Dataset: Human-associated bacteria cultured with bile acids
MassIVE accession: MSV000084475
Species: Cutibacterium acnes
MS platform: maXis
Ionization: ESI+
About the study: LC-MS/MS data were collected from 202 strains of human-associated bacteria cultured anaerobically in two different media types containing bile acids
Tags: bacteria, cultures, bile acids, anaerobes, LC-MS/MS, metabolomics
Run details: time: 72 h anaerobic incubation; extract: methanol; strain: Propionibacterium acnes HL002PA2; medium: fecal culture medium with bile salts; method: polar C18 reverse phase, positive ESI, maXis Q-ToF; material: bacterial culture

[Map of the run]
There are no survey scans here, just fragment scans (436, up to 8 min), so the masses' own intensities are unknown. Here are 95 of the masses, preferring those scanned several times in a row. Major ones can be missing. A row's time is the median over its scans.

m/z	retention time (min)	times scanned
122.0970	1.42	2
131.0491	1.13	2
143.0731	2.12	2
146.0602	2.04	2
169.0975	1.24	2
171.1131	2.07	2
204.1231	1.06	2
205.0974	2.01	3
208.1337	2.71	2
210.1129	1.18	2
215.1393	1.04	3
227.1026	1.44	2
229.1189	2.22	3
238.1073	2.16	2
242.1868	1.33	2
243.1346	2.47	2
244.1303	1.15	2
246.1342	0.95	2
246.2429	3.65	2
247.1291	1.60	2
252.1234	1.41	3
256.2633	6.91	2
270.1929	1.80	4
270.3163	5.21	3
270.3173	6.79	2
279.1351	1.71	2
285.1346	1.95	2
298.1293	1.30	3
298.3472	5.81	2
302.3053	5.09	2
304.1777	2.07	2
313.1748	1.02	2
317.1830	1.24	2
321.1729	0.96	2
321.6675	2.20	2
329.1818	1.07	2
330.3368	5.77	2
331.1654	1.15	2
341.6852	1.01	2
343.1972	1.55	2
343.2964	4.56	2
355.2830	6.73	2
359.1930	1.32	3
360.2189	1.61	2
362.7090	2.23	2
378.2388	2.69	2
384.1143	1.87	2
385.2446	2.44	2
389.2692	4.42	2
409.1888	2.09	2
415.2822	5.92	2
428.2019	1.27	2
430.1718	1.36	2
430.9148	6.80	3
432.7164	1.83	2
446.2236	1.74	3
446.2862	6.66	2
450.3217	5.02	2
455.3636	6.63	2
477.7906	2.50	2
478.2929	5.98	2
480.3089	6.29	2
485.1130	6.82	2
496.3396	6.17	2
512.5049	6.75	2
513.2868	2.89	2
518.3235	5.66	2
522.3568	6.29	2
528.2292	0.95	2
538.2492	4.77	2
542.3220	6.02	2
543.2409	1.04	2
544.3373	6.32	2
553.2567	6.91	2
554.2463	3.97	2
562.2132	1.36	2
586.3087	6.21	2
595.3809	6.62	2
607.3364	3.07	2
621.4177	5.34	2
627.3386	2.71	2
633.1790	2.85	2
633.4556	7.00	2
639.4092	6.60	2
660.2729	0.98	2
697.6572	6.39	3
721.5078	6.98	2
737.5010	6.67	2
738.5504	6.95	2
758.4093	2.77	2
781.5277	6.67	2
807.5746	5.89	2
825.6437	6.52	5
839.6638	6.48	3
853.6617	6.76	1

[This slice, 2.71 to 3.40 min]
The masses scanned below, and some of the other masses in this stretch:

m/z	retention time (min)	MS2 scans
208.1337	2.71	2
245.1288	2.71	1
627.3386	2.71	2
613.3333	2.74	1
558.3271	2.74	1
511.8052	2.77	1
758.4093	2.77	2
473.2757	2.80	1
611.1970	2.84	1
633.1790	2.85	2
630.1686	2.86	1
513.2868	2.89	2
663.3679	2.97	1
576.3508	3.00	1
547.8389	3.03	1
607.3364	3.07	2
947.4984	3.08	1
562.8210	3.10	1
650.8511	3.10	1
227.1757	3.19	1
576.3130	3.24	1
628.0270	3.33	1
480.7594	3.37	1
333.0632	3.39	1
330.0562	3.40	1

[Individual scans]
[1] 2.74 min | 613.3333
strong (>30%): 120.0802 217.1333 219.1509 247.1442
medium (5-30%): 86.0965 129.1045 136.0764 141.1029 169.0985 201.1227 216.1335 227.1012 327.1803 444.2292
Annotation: Small ions: 141.1029 C7H13N2O+, 136.0764 C8H10NO+, 120.0802 C8H10N+, 86.0965 C5H12N+. Formula: undetermined. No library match.

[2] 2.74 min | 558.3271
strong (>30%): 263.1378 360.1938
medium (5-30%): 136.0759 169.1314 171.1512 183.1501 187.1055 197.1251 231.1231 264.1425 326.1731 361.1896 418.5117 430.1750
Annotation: Ion C29H44N5O6+, likely [M+H]+ of C29H43N5O6; structure open. This scan alone may not settle the call. Estimated probability 0.88.
Peak assignments:
136.0759 C8H10NO+
183.1501 C10H19N2O+
197.1251 C5H17N4O4+
361.1896 C20H27NO5+•
Ranked candidates for C29H43N5O6 [M+H]+:
CC(C)C(N)C(=O)NC(C(=O)N1CCCC1C(=O)N1CCCC1C(=O)NC(Cc1ccccc1)C(=O)O)C(C)C (36%)
something else (64%)

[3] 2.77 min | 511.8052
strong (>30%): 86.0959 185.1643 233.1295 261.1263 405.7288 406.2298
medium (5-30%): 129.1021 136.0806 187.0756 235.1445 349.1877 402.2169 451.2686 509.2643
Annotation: Small ions: 86.0959 C5H12N+. Formula: undetermined. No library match.

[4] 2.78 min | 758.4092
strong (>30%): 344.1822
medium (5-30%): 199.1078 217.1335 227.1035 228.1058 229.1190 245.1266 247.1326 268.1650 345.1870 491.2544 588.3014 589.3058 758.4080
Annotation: Ion C37H56N7O10+, likely [M+H]+ of C37H55N7O10; structure open. Estimated probability 0.86. Likely class: Carboxylic acids and derivatives.
Peak assignments:
199.1078 C9H15N2O3+
217.1335 C13H17N2O+
247.1326 C15H19O3+
268.1650 C13H22N3O3+
491.2544 C29H35N2O5+
758.4080 C37H56N7O10+ (precursor)
Ranked candidates for C37H55N7O10 [M+H]+:
CC(NC(=O)C(N)C(C)C)C(=O)N1CCCC1C(=O)NC(Cc1ccccc1)C(=O)N1CCCC1C(=O)NC(CCC(=O)O)C(=O)NC(C(=O)O)C(C)C (in silico) (22%)
something else (78%)

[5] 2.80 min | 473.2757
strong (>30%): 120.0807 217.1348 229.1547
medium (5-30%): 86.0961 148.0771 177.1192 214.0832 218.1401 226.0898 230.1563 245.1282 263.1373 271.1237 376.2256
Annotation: Ion C25H37N4O5+, likely [M+H]+ of C25H36N4O5; structure open. Estimated probability 0.73.
Peak assignments:
86.0961 C5H12N+
120.0807 C8H10N+
214.0832 C8H12N3O4+
217.1348 C13H17N2O+
229.1547 C11H21N2O3+
245.1282 C14H17N2O2+

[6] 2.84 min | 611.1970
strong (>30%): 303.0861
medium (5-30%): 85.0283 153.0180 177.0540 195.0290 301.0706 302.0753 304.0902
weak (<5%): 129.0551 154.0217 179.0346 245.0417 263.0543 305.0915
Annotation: [M+H]+ of C28H34O15; a weak lead is Hesperidin, COc1ccc(C2CC(=O)c3c(O)cc(OC4OC(COC5OC(C)C(O)C(O)C5O)C(O)C(O)C4O)cc3O2)cc1O or something close to it. Estimated probability 0.52. Likely class: Flavonoids.
Peak assignments:
85.0283 C4H5O2+
153.0180 C7H5O4+
177.0540 C10H9O3+
195.0290 C9H7O5+
263.0543 C13H11O6+
301.0706 C16H13O6+
303.0861 C16H15O6+

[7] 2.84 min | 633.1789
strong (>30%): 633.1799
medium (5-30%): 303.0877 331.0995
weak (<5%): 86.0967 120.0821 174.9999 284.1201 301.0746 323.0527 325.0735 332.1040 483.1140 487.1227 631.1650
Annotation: Comes out with scan 6, and the two masses fit one molecule, C28H34O15, as [M+H]+ there and [M+Na]+ here. From this scan alone: Precursor loses C6H10O4 to 487.1227. Small ions: 86.0967 C5H12N+. Formula: undetermined. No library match.

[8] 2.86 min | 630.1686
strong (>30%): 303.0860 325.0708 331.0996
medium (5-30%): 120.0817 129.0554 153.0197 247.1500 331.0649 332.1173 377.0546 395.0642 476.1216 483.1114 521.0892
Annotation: Small ions: 129.0554 C6H9O3+, 120.0817 C8H10N+. Formula: undetermined. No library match.

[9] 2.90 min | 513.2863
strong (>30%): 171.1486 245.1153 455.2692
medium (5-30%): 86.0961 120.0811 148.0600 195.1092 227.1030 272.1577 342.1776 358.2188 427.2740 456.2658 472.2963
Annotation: Small ions: 120.0811 C8H10N+, 86.0961 C5H12N+. Formula: undetermined. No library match.

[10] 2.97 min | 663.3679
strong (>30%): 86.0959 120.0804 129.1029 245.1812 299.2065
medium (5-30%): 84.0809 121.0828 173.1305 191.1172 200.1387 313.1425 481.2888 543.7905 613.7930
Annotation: Small ions: 129.1029 C6H13N2O+, 120.0804 C8H10N+, 86.0959 C5H12N+, 84.0809 C5H10N+. Formula: undetermined. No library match.

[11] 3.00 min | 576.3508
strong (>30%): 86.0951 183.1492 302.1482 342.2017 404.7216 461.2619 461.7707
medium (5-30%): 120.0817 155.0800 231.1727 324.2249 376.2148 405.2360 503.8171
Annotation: Small ions: 120.0817 C8H10N+. Formula: undetermined. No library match.

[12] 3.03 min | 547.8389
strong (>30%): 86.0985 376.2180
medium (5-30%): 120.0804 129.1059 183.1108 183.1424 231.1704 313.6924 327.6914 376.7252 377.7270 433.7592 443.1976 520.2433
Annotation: Small ions: 120.0804 C8H10N+. Formula: undetermined. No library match.

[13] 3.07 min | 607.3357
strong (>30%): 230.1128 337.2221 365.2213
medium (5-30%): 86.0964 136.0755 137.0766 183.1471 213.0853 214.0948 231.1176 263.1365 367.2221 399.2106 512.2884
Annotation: Small ions: 86.0964 C5H12N+. Formula: undetermined. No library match.

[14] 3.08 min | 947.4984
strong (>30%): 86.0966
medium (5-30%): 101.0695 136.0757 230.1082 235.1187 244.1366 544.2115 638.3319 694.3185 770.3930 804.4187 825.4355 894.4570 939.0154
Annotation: Small ions: 86.0966 C5H12N+. Formula: undetermined. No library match.

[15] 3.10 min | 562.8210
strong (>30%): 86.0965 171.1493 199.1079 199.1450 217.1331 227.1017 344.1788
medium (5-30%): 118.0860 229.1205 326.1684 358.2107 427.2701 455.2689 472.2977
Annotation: Small ions: 118.0860 C5H12NO2+, 86.0965 C5H12N+. Formula: undetermined. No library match.

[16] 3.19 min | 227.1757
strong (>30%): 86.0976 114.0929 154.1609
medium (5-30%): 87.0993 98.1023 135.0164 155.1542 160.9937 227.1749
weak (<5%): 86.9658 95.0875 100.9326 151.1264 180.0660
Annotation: The ion is C12H23N2O2+. This scan alone may not settle the call.

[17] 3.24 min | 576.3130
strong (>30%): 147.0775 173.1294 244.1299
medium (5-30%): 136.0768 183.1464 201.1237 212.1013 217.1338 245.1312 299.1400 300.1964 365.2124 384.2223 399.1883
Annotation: Formula: undetermined. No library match.

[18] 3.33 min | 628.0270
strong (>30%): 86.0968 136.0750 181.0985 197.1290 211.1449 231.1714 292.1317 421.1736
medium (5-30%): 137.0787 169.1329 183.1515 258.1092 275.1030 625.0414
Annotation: Small ions: 86.0968 C5H12N+. Formula: undetermined. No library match.

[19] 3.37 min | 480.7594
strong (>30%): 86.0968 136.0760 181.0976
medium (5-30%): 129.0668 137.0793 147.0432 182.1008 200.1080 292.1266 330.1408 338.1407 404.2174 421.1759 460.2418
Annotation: Small ions: 136.0760 C8H10NO+, 86.0968 C5H12N+. Formula: undetermined. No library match.

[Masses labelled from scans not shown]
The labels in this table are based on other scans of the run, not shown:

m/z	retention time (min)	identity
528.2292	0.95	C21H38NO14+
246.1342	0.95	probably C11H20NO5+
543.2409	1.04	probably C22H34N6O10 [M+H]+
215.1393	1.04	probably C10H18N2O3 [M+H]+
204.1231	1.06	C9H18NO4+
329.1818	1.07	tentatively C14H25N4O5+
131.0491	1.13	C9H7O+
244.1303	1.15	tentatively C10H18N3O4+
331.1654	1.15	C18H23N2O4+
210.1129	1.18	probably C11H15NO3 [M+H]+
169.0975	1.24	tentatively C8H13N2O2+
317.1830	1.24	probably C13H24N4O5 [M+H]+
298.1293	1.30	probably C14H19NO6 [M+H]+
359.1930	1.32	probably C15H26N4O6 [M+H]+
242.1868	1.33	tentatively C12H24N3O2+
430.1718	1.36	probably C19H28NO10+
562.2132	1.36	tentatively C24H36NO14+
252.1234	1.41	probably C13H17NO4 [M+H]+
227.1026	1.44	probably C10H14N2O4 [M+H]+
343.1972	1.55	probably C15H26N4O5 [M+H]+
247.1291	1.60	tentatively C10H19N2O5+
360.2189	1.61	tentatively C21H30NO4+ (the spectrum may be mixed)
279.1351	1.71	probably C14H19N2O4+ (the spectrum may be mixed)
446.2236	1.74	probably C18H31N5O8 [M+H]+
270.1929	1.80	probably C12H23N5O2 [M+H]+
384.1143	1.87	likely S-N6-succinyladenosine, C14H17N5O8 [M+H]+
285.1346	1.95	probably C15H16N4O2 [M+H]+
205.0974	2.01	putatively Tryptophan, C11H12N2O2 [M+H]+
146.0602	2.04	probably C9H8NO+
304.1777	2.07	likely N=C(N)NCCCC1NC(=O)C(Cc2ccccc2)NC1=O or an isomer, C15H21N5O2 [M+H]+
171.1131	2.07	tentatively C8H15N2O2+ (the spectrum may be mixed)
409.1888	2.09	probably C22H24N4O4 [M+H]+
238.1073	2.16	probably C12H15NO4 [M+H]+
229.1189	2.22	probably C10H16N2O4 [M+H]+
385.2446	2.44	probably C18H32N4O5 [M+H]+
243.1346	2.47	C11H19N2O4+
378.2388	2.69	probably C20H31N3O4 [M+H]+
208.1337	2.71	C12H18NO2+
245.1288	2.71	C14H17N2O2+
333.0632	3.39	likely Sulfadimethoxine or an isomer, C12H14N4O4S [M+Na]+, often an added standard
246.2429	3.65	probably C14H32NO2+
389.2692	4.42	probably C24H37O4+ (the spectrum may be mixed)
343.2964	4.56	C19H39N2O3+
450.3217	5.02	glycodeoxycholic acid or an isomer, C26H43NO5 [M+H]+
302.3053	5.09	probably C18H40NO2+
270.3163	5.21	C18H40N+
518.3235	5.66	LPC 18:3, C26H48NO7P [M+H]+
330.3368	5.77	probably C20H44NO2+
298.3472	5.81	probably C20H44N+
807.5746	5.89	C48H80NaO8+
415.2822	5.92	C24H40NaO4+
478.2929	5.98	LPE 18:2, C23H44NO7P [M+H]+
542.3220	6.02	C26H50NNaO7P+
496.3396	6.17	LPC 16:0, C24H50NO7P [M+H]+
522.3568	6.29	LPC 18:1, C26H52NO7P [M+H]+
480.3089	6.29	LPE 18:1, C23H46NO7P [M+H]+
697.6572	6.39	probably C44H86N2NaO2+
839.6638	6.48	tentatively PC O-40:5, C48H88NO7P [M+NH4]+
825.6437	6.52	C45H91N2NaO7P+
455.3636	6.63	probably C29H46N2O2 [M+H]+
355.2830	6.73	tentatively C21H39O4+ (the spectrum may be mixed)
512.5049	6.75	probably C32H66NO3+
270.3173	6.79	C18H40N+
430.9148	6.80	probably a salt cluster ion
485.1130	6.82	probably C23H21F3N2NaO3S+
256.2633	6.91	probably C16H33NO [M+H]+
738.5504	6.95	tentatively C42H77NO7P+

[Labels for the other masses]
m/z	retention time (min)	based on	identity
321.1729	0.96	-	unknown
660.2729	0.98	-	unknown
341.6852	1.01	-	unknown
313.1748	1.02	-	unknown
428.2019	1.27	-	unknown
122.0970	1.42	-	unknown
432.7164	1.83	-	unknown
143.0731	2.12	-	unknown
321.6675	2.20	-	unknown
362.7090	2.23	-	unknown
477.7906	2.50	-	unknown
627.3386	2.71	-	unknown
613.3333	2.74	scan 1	unknown
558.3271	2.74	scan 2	probably C29H43N5O6 [M+H]+
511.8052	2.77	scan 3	unknown
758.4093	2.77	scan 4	probably C37H55N7O10 [M+H]+
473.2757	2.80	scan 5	probably C25H36N4O5 [M+H]+
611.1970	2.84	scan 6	tentatively Hesperidin or an isomer, C28H34O15 [M+H]+
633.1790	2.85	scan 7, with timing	probably [M+Na]+ of the molecule that gives 611.1970 (tentatively Hesperidin or an isomer)
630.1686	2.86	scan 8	unknown
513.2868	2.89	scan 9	unknown
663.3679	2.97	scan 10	unknown
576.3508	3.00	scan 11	unknown
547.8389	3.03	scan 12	unknown
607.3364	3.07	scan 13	unknown
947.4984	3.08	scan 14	unknown
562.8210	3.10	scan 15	unknown
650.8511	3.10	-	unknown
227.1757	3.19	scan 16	probably C12H23N2O2+
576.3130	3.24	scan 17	unknown
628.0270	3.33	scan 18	unknown
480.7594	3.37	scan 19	unknown
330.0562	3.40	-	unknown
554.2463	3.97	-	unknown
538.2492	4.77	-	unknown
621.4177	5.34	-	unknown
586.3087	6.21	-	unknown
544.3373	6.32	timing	probably [M+Na]+ of the molecule that gives 522.3568 (LPC 18:1)
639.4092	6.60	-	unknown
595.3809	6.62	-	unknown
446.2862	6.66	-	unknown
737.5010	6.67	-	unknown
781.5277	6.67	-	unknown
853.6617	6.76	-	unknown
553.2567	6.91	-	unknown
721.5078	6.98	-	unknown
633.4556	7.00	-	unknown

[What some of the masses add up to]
- At 2.84 min, 2 masses probably come from one molecule, tentatively Hesperidin or an isomer (C28H34O15): 611.1970 [M+H]+ and 633.1790 [M+Na]+.
- At 6.29 min, 2 masses probably come from one molecule, LPC 18:1 (C26H52NO7P): 522.3568 [M+H]+ and 544.3373 [M+Na]+.